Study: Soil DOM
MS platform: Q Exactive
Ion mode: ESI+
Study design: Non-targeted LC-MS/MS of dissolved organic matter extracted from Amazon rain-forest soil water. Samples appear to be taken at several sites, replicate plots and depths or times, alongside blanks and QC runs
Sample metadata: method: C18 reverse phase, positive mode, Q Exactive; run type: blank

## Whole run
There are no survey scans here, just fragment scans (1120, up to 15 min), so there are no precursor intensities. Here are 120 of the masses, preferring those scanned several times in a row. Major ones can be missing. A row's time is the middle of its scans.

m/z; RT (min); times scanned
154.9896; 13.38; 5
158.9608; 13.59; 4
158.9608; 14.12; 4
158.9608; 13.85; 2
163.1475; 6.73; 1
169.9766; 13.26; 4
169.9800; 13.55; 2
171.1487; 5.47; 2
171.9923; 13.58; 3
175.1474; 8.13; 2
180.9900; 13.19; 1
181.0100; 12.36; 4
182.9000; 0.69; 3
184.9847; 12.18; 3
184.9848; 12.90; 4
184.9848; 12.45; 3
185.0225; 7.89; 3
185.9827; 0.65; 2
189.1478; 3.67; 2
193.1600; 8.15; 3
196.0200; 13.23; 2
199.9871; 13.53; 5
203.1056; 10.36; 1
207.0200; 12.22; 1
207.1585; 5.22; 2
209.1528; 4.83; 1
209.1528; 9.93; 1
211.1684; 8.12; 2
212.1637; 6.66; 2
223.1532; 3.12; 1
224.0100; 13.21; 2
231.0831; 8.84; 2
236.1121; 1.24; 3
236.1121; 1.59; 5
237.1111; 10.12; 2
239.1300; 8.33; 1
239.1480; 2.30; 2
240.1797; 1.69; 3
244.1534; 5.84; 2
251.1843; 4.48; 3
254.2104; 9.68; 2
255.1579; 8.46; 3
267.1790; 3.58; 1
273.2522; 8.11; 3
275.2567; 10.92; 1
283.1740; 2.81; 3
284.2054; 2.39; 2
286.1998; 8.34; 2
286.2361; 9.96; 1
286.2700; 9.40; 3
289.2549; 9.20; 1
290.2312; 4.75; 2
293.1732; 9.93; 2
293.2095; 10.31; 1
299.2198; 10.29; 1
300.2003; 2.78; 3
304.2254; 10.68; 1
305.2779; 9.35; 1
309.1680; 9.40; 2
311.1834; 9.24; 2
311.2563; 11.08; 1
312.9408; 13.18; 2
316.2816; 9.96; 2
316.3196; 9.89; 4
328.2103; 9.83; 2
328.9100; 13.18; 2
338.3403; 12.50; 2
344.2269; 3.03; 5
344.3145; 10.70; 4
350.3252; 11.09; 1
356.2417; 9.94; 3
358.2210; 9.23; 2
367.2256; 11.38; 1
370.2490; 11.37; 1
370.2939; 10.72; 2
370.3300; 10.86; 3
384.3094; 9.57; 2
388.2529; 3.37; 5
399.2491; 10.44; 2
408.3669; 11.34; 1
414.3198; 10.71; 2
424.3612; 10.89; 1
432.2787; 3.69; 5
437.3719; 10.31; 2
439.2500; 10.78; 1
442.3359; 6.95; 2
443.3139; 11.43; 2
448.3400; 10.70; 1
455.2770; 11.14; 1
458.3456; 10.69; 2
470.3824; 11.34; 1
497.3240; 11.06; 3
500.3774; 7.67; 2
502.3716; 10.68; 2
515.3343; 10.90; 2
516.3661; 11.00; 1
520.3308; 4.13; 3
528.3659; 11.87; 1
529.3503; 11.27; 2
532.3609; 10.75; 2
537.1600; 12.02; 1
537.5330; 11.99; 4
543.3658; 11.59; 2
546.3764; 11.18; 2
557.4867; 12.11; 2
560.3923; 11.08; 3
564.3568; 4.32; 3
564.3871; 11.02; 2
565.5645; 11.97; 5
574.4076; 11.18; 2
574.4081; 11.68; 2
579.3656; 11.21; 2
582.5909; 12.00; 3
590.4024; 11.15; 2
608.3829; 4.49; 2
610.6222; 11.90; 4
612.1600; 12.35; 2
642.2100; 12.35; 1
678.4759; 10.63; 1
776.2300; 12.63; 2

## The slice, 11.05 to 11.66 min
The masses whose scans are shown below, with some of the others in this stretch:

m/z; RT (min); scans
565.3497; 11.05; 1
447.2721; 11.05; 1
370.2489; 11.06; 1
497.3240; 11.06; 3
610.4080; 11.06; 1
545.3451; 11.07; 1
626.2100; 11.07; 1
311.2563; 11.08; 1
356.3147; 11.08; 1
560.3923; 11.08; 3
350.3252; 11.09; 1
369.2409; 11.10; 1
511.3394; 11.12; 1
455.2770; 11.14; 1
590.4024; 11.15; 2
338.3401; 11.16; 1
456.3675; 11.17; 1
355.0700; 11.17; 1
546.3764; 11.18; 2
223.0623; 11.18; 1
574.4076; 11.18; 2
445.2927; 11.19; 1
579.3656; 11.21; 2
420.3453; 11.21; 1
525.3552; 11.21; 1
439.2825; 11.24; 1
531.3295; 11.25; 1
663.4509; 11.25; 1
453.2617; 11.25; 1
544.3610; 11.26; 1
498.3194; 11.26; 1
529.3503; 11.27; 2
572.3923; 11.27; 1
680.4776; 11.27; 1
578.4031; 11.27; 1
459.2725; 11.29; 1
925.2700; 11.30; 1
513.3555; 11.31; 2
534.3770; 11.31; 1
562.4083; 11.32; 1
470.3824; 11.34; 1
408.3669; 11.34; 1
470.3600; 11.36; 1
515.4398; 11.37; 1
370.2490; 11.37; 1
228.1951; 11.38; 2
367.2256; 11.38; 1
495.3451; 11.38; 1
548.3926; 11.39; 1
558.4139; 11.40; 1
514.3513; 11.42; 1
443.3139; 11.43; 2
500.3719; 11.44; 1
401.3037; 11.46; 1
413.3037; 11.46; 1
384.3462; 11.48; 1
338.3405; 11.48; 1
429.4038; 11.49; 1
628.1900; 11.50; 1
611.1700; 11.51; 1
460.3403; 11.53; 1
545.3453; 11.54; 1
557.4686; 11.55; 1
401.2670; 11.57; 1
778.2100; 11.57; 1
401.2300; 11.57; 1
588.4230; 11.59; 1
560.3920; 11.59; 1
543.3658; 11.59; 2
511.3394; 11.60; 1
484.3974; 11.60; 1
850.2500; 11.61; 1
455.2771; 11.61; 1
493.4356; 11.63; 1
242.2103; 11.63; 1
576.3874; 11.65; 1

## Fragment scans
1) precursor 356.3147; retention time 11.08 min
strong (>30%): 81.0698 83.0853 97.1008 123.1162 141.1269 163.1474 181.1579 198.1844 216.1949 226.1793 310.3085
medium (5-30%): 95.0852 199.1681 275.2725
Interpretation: Ion C21H42NO3+, likely [M+H]+ of C21H41NO3; structure open.
Fragment ions:
- 81.0698: C6H9+
- 83.0853: C6H11+
- 95.0852: C7H11+
- 97.1008: C7H13+
- 123.1162: C9H15+
- 141.1269: C9H17O+
- 163.1474: C12H19+
- 181.1579: C12H21O+
- 198.1844: C12H24NO+
- 199.1681: C12H23O2+
- 216.1949: C12H26NO2+
- 226.1793: C13H24NO2+
- 275.2725: C20H35+
- 310.3085: C20H40NO+ (loss of CH2O2)

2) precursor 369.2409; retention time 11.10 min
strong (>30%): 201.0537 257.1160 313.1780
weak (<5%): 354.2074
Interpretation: The ion is C24H33O3+.
Fragment ions:
- 201.0537: C12H9O3+
- 257.1160: C16H17O3+
- 313.1780: C20H25O3+ (loss of C4H8)

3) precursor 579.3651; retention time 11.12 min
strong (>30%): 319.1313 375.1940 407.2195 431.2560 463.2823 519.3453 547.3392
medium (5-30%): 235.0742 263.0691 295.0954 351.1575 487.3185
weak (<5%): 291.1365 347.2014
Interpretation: Ion formula probably C36H51O6+.
Fragment ions:
- 235.0742: C16H11O2+
- 263.0691: C17H11O3+
- 291.1365: C20H19O2+
- 295.0954: C18H15O4+
- 319.1313: C21H19O3+
- 351.1575: C22H23O4+
- 375.1940: C25H27O3+
- 407.2195: C26H31O4+
- 431.2560: C29H35O3+
- 463.2823: C30H39O4+
- 487.3185: C33H43O3+ (loss of C3H8O3)
- 519.3453: C34H47O4+ (loss of C2H4O2)
- 547.3392: C35H47O5+ (loss of CH4O)
Ranked candidates for C36H50O6 [M+H]+:
- COC(=O)C(C=C1C=C(C(C)(C)C)C(=O)C(C(C)(C)C)=C1)C(C=C1C=C(C(C)(C)C)C(=O)C(C(C)(C)C)=C1)C(=O)OC, p=0.22
- other, p=0.78

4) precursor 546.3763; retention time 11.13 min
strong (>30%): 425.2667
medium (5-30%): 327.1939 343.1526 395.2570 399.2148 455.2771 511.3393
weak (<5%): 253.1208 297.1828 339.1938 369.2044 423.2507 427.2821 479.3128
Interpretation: Ion formula probably C32H52NO6+. Another ion of the same compound would help confirm this. Much of the strong signal is not assigned to this ion.

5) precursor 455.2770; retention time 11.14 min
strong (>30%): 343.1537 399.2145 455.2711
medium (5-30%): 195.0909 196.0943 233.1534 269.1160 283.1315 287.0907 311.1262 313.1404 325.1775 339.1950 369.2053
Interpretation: Ion formula probably C28H39O5+.
Fragment ions:
- 233.1534: C15H21O2+
- 269.1160: C17H17O3+
- 283.1315: C18H19O3+
- 287.0907: C16H15O5+
- 311.1262: C19H19O4+
- 325.1775: C21H25O3+
- 339.1950: C22H27O3+
- 343.1537: C20H23O5+
- 369.2053: C23H29O4+ (loss of C5H10O)
- 399.2145: C24H31O5+ (loss of C4H8)

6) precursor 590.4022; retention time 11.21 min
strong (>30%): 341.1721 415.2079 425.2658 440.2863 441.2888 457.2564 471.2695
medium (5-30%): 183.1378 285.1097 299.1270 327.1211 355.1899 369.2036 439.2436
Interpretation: Ion formula probably C34H56NO7+. Another ion of the same compound would help confirm this. Much of the strong signal is not assigned to this ion.

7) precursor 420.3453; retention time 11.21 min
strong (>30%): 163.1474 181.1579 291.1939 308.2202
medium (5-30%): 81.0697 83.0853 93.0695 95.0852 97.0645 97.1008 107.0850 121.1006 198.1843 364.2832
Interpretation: Ion C26H46NO3+, likely [M+H]+ of C26H45NO3; structure open.
Fragment ions:
- 81.0697: C6H9+
- 83.0853: C6H11+
- 93.0695: C7H9+
- 95.0852: C7H11+
- 97.0645: C6H9O+
- 97.1008: C7H13+
- 107.0850: C8H11+
- 121.1006: C9H13+
- 163.1474: C12H19+
- 181.1579: C12H21O+
- 198.1843: C12H24NO+
- 291.1939: C18H27O3+
- 308.2202: C18H30NO3+
- 364.2832: C22H38NO3+ (loss of C4H8)

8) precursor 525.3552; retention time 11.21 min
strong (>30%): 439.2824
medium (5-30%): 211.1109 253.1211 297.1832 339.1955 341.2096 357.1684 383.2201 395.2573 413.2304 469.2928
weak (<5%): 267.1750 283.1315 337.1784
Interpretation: Ion formula probably C33H49O5+.
Fragment ions:
- 211.1109: C15H15O+
- 253.1211: C17H17O2+
- 283.1315: C18H19O3+
- 297.1832: C20H25O2+
- 337.1784: C22H25O3+
- 341.2096: C22H29O3+
- 357.1684: C21H25O5+
- 383.2201: C24H31O4+
- 395.2573: C26H35O3+
- 413.2304: C25H33O5+
- 439.2824: C28H39O4+ (loss of C5H10O)
- 469.2928: C29H41O5+ (loss of C4H8)

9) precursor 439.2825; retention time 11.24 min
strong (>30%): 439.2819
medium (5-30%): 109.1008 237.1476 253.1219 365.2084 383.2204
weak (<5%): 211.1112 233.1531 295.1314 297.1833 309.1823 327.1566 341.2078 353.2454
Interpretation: Ion formula probably C28H39O4+.
Fragment ions:
- 109.1008: C8H13+
- 211.1112: C15H15O+
- 233.1531: C15H21O2+
- 237.1476: C14H21O3+
- 253.1219: C17H17O2+
- 295.1314: C19H19O3+
- 297.1833: C20H25O2+
- 327.1566: C20H23O4+
- 353.2454: C24H33O2+ (loss of C4H6O2)
- 365.2084: C24H29O3+ (loss of C4H10O)
- 383.2204: C24H31O4+ (loss of C4H8)
- 439.2819: C28H39O4+ precursor

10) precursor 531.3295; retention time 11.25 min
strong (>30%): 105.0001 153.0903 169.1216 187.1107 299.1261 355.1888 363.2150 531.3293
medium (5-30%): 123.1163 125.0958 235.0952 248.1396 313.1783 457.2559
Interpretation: Ion formula probably C31H47O7+.
Fragment ions:
- 123.1163: C9H15+
- 125.0958: C8H13O+
- 153.0903: C9H13O2+
- 169.1216: C10H17O2+
- 187.1107: C13H15O+
- 235.0952: C13H15O4+
- 248.1396: C15H20O3+•
- 299.1261: C18H19O4+
- 313.1783: C20H25O3+
- 355.1888: C22H27O4+
- 363.2150: C21H31O5+
- 457.2559: C27H37O6+ (loss of C4H10O)
- 531.3293: C31H47O7+ precursor

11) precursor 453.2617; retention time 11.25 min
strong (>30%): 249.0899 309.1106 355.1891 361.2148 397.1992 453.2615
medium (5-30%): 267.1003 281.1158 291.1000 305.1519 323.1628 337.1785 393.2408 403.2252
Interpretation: The ion is C28H37O5+.
Fragment ions:
- 249.0899: C17H13O2+
- 267.1003: C17H15O3+
- 281.1158: C18H17O3+
- 305.1519: C21H21O2+
- 309.1106: C19H17O4+
- 323.1628: C21H23O3+
- 337.1785: C22H25O3+
- 355.1891: C22H27O4+ (loss of C6H10O)
- 361.2148: C25H29O2+ (loss of C3H8O3)
- 393.2408: C26H33O3+ (loss of C2H4O2)
- 397.1992: C24H29O5+ (loss of C4H8)
- 403.2252: C27H31O3+
- 453.2615: C28H37O5+ precursor

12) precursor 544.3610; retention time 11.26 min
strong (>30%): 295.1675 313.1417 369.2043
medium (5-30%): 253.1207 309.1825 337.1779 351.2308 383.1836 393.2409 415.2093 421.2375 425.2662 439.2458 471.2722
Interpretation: Ion C32H50NO6+, likely [M+NH4]+ of C32H46O6; structure open.
Fragment ions:
- 253.1207: C17H17O2+
- 295.1675: C20H23O2+
- 309.1825: C21H25O2+
- 313.1417: C19H21O4+
- 351.2308: C24H31O2+
- 369.2043: C23H29O4+
- 415.2093: C24H31O6+
- 425.2662: C27H37O4+
- 471.2722: C28H39O6+ (loss of C4H11N)

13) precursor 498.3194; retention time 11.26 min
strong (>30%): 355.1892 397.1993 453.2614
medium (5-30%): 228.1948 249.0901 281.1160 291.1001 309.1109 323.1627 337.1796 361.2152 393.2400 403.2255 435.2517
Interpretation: Ion formula probably C30H44NO5+.
Fragment ions:
- 228.1948: C13H26NO2+
- 249.0901: C17H13O2+
- 281.1160: C18H17O3+
- 323.1627: C21H23O3+
- 337.1796: C22H25O3+
- 355.1892: C22H27O4+
- 393.2400: C26H33O3+
- 397.1993: C24H29O5+
- 403.2255: C27H31O3+
- 435.2517: C28H35O4+
- 453.2614: C28H37O5+ (loss of C2H7N)

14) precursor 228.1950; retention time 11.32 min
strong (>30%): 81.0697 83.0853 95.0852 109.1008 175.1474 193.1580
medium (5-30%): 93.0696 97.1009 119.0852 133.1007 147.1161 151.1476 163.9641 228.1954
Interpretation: The ion is C13H26NO2+. Class: Fatty Acyls.
Fragment ions:
- 81.0697: C6H9+
- 83.0853: C6H11+
- 93.0696: C7H9+
- 95.0852: C7H11+
- 97.1009: C7H13+
- 109.1008: C8H13+
- 119.0852: C9H11+
- 133.1007: C10H13+
- 147.1161: C11H15+
- 151.1476: C11H19+ (loss of C2H7NO2)
- 175.1474: C13H19+ (loss of 2 H2O + NH3)
- 193.1580: C13H21O+ (loss of H2O + NH3)
- 228.1954: C13H26NO2+ precursor

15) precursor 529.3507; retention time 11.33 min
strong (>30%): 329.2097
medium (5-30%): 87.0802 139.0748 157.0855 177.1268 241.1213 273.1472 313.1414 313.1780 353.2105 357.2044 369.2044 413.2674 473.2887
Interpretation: The ion is C32H49O6+.
Fragment ions:
- 87.0802: C5H11O+
- 139.0748: C8H11O2+
- 157.0855: C8H13O3+
- 177.1268: C12H17O+
- 241.1213: C16H17O2+
- 273.1472: C17H21O3+
- 313.1414: C19H21O4+
- 313.1780: C20H25O3+
- 329.2097: C21H29O3+
- 353.2105: C23H29O3+
- 357.2044: C22H29O4+
- 369.2044: C23H29O4+
- 413.2674: C26H37O4+
- 473.2887: C28H41O6+ (loss of C4H8)

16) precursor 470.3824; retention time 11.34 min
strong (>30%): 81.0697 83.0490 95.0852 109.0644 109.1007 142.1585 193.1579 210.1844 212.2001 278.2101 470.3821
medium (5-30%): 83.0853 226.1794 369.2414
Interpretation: Ion formula probably C27H52NO5+. A better scan would help confirm this.
Fragment ions:
- 81.0697: C6H9+
- 83.0490: C5H7O+
- 83.0853: C6H11+
- 95.0852: C7H11+
- 109.0644: C7H9O+
- 109.1007: C8H13+
- 193.1579: C13H21O+
- 210.1844: C13H24NO+
- 212.2001: C13H26NO+
- 226.1794: C13H24NO2+
- 470.3821: C27H52NO5+ precursor

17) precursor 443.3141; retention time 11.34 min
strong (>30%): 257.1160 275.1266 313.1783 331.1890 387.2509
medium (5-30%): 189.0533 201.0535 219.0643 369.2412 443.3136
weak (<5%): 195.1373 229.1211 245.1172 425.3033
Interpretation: The ion is C28H43O4+.
Fragment ions:
- 189.0533: C11H9O3+
- 195.1373: C12H19O2+
- 201.0535: C12H9O3+
- 219.0643: C12H11O4+
- 229.1211: C15H17O2+
- 257.1160: C16H17O3+
- 275.1266: C16H19O4+
- 313.1783: C20H25O3+
- 331.1890: C20H27O4+
- 369.2412: C24H33O3+ (loss of C4H10O)
- 387.2509: C24H35O4+ (loss of C4H8)
- 425.3033: C28H41O3+ (loss of H2O)
- 443.3136: C28H43O4+ precursor

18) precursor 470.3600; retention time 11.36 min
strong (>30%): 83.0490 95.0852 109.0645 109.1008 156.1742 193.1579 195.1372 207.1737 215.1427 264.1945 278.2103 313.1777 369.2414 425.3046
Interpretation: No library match. Tentative formulas, best first: C30H48NO3+ 0.71. Assuming C30H48NO3+: assigned product ions: 425.3046 C28H41O3+, 369.2414 C24H33O3+, 313.1777 C20H25O3+, 278.2103 C17H28NO2+, 264.1945 C16H26NO2+, 215.1427 C15H19O+, 207.1737 C14H23O+, 195.1372 C12H19O2+, 193.1579 C13H21O+, 156.1742 C10H22N+, 109.1008 C8H13+, 109.0645 C7H9O+, 95.0852 C7H11+, 83.0490 C5H7O+.

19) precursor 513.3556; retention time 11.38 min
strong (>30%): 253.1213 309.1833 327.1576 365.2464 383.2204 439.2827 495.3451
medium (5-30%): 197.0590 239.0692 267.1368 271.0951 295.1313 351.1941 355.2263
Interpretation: The ion is C32H49O5+.
Fragment ions:
- 197.0590: C13H9O2+
- 239.0692: C15H11O3+
- 253.1213: C17H17O2+
- 267.1368: C18H19O2+
- 271.0951: C16H15O4+
- 309.1833: C21H25O2+
- 327.1576: C20H23O4+
- 355.2263: C23H31O3+
- 365.2464: C25H33O2+
- 383.2204: C24H31O4+
- 439.2827: C28H39O4+ (loss of C4H10O)
- 495.3451: C32H47O4+ (loss of H2O)

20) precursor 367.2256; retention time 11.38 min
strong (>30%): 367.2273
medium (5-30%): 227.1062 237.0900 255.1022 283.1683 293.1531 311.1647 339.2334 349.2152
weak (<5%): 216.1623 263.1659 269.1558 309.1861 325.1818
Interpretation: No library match. Tentative formulas, best first: C24H31O3+ 0.97. Assuming C24H31O3+: peaks explained: 349.2152 C24H29O2+, 293.1531 C20H21O2+, 283.1683 C19H23O2+, 237.0900 C16H13O2+, 227.1062 C15H15O2+. Losses from the precursor: H2O to 349.2152.

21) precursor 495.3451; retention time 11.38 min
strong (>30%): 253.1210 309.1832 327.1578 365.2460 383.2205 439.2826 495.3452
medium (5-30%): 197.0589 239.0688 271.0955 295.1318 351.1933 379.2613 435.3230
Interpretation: Ion formula probably C32H47O4+.
Fragment ions:
- 197.0589: C13H9O2+
- 239.0688: C15H11O3+
- 253.1210: C17H17O2+
- 271.0955: C16H15O4+
- 295.1318: C19H19O3+
- 309.1832: C21H25O2+
- 327.1578: C20H23O4+
- 351.1933: C23H27O3+
- 365.2460: C25H33O2+
- 379.2613: C26H35O2+
- 383.2205: C24H31O4+
- 435.3230: C30H43O2+ (loss of C2H4O2)
- 439.2826: C28H39O4+ (loss of C4H8)
- 495.3452: C32H47O4+ precursor

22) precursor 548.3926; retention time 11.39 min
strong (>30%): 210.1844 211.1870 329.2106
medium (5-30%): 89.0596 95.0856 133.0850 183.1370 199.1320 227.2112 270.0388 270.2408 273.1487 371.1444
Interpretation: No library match. No formula scored well. Low-mass fragments fit 133.0850 C6H13O3+, 95.0856 C7H11+, 89.0596 C4H9O2+.

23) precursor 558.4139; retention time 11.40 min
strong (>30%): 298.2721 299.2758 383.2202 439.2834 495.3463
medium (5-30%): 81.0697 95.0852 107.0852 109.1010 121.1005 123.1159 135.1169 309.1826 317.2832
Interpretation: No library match. No formula scored well. Low-mass fragments fit 123.1159 C9H15+, 121.1005 C9H13+, 109.1010 C8H13+, 107.0852 C8H11+, 95.0852 C7H11+, 81.0697 C6H9+.

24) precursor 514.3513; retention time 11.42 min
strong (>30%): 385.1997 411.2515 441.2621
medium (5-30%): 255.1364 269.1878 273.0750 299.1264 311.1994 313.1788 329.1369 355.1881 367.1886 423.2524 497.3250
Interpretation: Level 4: C31H48NO5+.
Fragment ions:
- 255.1364: C17H19O2+
- 273.0750: C15H13O5+
- 299.1264: C18H19O4+
- 311.1994: C21H27O2+
- 313.1788: C20H25O3+
- 329.1369: C19H21O5+
- 355.1881: C22H27O4+
- 385.1997: C23H29O5+
- 411.2515: C26H35O4+
- 441.2621: C27H37O5+ (loss of C4H11N)
- 497.3250: C31H45O5+ (loss of NH3)

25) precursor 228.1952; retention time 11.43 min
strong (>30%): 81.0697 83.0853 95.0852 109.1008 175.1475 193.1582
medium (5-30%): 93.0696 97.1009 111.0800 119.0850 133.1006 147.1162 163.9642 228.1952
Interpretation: The ion is C13H26NO2+.
Fragment ions:
- 81.0697: C6H9+
- 83.0853: C6H11+
- 93.0696: C7H9+
- 95.0852: C7H11+
- 97.1009: C7H13+
- 109.1008: C8H13+
- 111.0800: C7H11O+
- 119.0850: C9H11+
- 133.1006: C10H13+
- 147.1162: C11H15+
- 175.1475: C13H19+ (loss of 2 H2O + NH3)
- 193.1582: C13H21O+ (loss of H2O + NH3)
- 228.1952: C13H26NO2+ precursor

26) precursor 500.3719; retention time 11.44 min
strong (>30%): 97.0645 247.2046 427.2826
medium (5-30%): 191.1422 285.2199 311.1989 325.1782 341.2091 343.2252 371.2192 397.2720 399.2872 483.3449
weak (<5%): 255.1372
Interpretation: The ion is C31H50NO4+.
Fragment ions:
- 97.0645: C6H9O+
- 191.1422: C13H19O+
- 247.2046: C17H27O+
- 255.1372: C17H19O2+
- 285.2199: C20H29O+
- 311.1989: C21H27O2+
- 341.2091: C22H29O3+
- 343.2252: C22H31O3+
- 371.2192: C23H31O4+
- 397.2720: C26H37O3+
- 399.2872: C26H39O3+
- 427.2826: C27H39O4+ (loss of C4H11N)
- 483.3449: C31H47O4+ (loss of NH3)

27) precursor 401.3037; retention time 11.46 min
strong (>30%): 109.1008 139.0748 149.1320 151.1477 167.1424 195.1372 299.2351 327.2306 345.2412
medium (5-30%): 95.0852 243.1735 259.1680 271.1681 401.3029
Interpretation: The ion is C26H41O3+.
Fragment ions:
- 95.0852: C7H11+
- 109.1008: C8H13+
- 139.0748: C8H11O2+
- 149.1320: C11H17+
- 151.1477: C11H19+
- 167.1424: C11H19O+
- 195.1372: C12H19O2+
- 243.1735: C17H23O+
- 259.1680: C17H23O2+
- 271.1681: C18H23O2+
- 299.2351: C21H31O+
- 327.2306: C22H31O2+ (loss of C4H10O)
- 345.2412: C22H33O3+ (loss of C4H8)
- 401.3029: C26H41O3+ precursor

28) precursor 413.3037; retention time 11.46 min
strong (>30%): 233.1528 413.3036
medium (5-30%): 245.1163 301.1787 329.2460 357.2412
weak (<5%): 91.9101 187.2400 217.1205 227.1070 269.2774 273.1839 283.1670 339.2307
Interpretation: Ion formula probably C27H41O3+.
Fragment ions:
- 233.1528: C15H21O2+
- 245.1163: C15H17O3+
- 273.1839: C18H25O2+
- 283.1670: C19H23O2+
- 301.1787: C19H25O3+
- 329.2460: C22H33O2+ (loss of C5H8O)
- 339.2307: C23H31O2+ (loss of C4H10O)
- 357.2412: C23H33O3+ (loss of C4H8)
- 413.3036: C27H41O3+ precursor

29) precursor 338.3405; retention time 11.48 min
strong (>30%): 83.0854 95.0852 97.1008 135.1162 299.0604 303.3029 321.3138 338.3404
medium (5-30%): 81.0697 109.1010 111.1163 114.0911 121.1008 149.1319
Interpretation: The ion is C22H44NO+.
Fragment ions:
- 81.0697: C6H9+
- 83.0854: C6H11+
- 95.0852: C7H11+
- 97.1008: C7H13+
- 109.1010: C8H13+
- 111.1163: C8H15+
- 114.0911: C6H12NO+
- 121.1008: C9H13+
- 135.1162: C10H15+
- 149.1319: C11H17+
- 303.3029: C22H39+ (loss of H2O + NH3)
- 321.3138: C22H41O+ (loss of NH3)
- 338.3404: C22H44NO+ precursor

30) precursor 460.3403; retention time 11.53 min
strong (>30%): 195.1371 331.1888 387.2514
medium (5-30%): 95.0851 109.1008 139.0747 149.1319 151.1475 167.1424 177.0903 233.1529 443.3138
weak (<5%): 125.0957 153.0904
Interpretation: The ion is C28H46NO4+.
Fragment ions:
- 95.0851: C7H11+
- 109.1008: C8H13+
- 125.0957: C8H13O+
- 139.0747: C8H11O2+
- 149.1319: C11H17+
- 151.1475: C11H19+
- 167.1424: C11H19O+
- 177.0903: C11H13O2+
- 195.1371: C12H19O2+
- 233.1529: C15H21O2+
- 331.1888: C20H27O4+
- 387.2514: C24H35O4+ (loss of C4H11N)
- 443.3138: C28H43O4+ (loss of NH3)

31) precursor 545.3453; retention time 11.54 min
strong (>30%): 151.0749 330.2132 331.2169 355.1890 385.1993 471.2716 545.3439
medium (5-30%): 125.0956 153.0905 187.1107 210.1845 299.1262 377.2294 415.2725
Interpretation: Ion formula probably C32H49O7+.
Fragment ions:
- 125.0956: C8H13O+
- 151.0749: C9H11O2+
- 153.0905: C9H13O2+
- 187.1107: C13H15O+
- 299.1262: C18H19O4+
- 355.1890: C22H27O4+
- 377.2294: C22H33O5+
- 385.1993: C23H29O5+
- 471.2716: C28H39O6+ (loss of C4H10O)
- 545.3439: C32H49O7+ precursor

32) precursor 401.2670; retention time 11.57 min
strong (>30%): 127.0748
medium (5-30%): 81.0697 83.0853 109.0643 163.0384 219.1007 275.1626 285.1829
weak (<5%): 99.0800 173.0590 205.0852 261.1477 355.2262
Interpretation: Ion C25H37O4+, likely [M+H]+ of C25H36O4; structure open.
Fragment ions:
- 81.0697: C6H9+
- 83.0853: C6H11+
- 99.0800: C6H11O+
- 109.0643: C7H9O+
- 127.0748: C7H11O2+
- 163.0384: C9H7O3+
- 219.1007: C13H15O3+
- 275.1626: C17H23O3+
- 285.1829: C19H25O2+

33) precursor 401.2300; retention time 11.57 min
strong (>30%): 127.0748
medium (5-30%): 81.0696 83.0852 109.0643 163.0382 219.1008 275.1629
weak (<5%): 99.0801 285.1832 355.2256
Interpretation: The ion is C24H33O5+.
Fragment ions:
- 81.0696: C6H9+
- 83.0852: C6H11+
- 99.0801: C6H11O+
- 109.0643: C7H9O+
- 127.0748: C7H11O2+
- 163.0382: C9H7O3+
- 219.1008: C13H15O3+
- 275.1629: C17H23O3+

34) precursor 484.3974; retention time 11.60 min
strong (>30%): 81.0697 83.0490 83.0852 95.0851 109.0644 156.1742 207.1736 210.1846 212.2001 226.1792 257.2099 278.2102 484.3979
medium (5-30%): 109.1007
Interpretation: Ion formula probably C28H54NO5+.
Fragment ions:
- 81.0697: C6H9+
- 83.0490: C5H7O+
- 83.0852: C6H11+
- 95.0851: C7H11+
- 109.0644: C7H9O+
- 109.1007: C8H13+
- 156.1742: C10H22N+
- 207.1736: C14H23O+
- 210.1846: C13H24NO+
- 212.2001: C13H26NO+
- 226.1792: C13H24NO2+
- 257.2099: C15H29O3+
- 484.3979: C28H54NO5+ precursor

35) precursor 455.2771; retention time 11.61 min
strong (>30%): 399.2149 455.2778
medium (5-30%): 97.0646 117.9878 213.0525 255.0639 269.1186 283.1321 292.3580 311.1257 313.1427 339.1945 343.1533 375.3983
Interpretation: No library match. Tentative formulas, best first: C28H39O5+ 0.89. Assuming C28H39O5+: fragment formulas: 399.2149 C24H31O5+, 343.1533 C20H23O5+, 339.1945 C22H27O3+, 313.1427 C19H21O4+, 311.1257 C19H19O4+, 283.1321 C18H19O3+, 255.0639 C15H11O4+, 97.0646 C6H9O+. Losses from the precursor: C4H8 to 399.2149.

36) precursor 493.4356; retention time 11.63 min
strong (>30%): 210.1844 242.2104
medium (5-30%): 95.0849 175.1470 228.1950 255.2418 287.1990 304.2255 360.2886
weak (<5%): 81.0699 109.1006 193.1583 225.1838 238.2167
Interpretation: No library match. Tentative formulas, best first: C30H57N2O3+ 0.23. Low-mass fragments fit 95.0849 C7H11+.

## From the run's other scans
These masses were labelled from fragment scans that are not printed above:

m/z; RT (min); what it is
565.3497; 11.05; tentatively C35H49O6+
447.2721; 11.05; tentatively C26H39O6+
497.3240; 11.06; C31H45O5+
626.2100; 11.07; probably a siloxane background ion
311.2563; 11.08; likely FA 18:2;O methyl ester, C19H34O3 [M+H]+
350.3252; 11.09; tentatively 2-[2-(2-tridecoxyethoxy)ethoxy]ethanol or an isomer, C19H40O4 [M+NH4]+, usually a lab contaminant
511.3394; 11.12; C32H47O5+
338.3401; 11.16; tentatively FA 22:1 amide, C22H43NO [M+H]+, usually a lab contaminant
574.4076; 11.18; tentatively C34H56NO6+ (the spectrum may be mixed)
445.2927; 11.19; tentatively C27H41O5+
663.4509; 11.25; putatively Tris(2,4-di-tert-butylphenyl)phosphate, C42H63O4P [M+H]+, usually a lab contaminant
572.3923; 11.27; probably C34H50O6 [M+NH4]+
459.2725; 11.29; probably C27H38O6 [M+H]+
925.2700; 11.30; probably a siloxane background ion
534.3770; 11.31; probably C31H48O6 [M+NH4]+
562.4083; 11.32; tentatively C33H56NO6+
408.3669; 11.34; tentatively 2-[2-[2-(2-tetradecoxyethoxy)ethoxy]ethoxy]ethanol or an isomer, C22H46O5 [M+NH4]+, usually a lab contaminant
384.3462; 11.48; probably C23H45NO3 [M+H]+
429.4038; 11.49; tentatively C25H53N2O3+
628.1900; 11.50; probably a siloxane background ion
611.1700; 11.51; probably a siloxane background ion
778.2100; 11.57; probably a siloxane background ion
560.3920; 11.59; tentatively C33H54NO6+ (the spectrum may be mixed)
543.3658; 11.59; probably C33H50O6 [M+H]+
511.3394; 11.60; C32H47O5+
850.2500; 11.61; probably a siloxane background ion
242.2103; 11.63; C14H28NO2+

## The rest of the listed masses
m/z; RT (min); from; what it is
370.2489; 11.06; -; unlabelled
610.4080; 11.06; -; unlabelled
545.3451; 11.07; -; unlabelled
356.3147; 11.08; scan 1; probably C21H41NO3 [M+H]+
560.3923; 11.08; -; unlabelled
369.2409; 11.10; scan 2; C24H33O3+
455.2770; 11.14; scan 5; tentatively C28H39O5+
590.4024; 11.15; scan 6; tentatively C34H56NO7+ (the spectrum may be mixed)
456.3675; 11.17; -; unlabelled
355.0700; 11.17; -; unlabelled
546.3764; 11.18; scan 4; tentatively C32H52NO6+ (the spectrum may be mixed)
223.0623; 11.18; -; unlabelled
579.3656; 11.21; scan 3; tentatively C36H51O6+
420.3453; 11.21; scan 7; probably C26H45NO3 [M+H]+
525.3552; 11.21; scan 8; tentatively C33H49O5+
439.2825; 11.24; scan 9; tentatively C28H39O4+
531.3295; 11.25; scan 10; tentatively C31H47O7+
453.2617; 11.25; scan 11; C28H37O5+
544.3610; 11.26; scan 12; probably C32H46O6 [M+NH4]+
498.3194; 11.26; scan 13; tentatively C30H44NO5+
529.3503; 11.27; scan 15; C32H49O6+
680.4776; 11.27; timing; probably [M+NH4]+ of the molecule that gives 663.4509 (putatively Tris(2,4-di-tert-butylphenyl)phosphate), usually a lab contaminant
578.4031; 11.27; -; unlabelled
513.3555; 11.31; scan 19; C32H49O5+
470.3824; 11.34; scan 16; tentatively C27H52NO5+
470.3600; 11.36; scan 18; unlabelled
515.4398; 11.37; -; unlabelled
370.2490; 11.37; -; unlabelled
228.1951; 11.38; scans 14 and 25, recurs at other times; C13H26NO2+ (perhaps background, or a peak's tail)
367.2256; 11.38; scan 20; unlabelled
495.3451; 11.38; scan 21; tentatively C32H47O4+
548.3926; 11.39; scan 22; unlabelled
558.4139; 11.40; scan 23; unlabelled
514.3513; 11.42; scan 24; C31H48NO5+
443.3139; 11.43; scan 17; C28H43O4+
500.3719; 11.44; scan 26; C31H50NO4+
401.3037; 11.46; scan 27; C26H41O3+
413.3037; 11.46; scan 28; tentatively C27H41O3+
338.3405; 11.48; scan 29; C22H44NO+
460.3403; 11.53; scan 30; C28H46NO4+
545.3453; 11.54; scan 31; tentatively C32H49O7+
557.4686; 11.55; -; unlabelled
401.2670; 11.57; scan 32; probably C25H36O4 [M+H]+
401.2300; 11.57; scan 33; C24H33O5+
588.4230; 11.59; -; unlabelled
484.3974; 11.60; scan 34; tentatively C28H54NO5+
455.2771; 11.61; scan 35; unlabelled
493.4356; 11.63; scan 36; unlabelled
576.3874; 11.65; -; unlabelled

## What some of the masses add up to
- At 11.25 min, 2 masses probably come from one molecule, putatively Tris(2,4-di-tert-butylphenyl)phosphate (C42H63O4P), usually a lab contaminant: 663.4509 [M+H]+ and 680.4776 [M+NH4]+.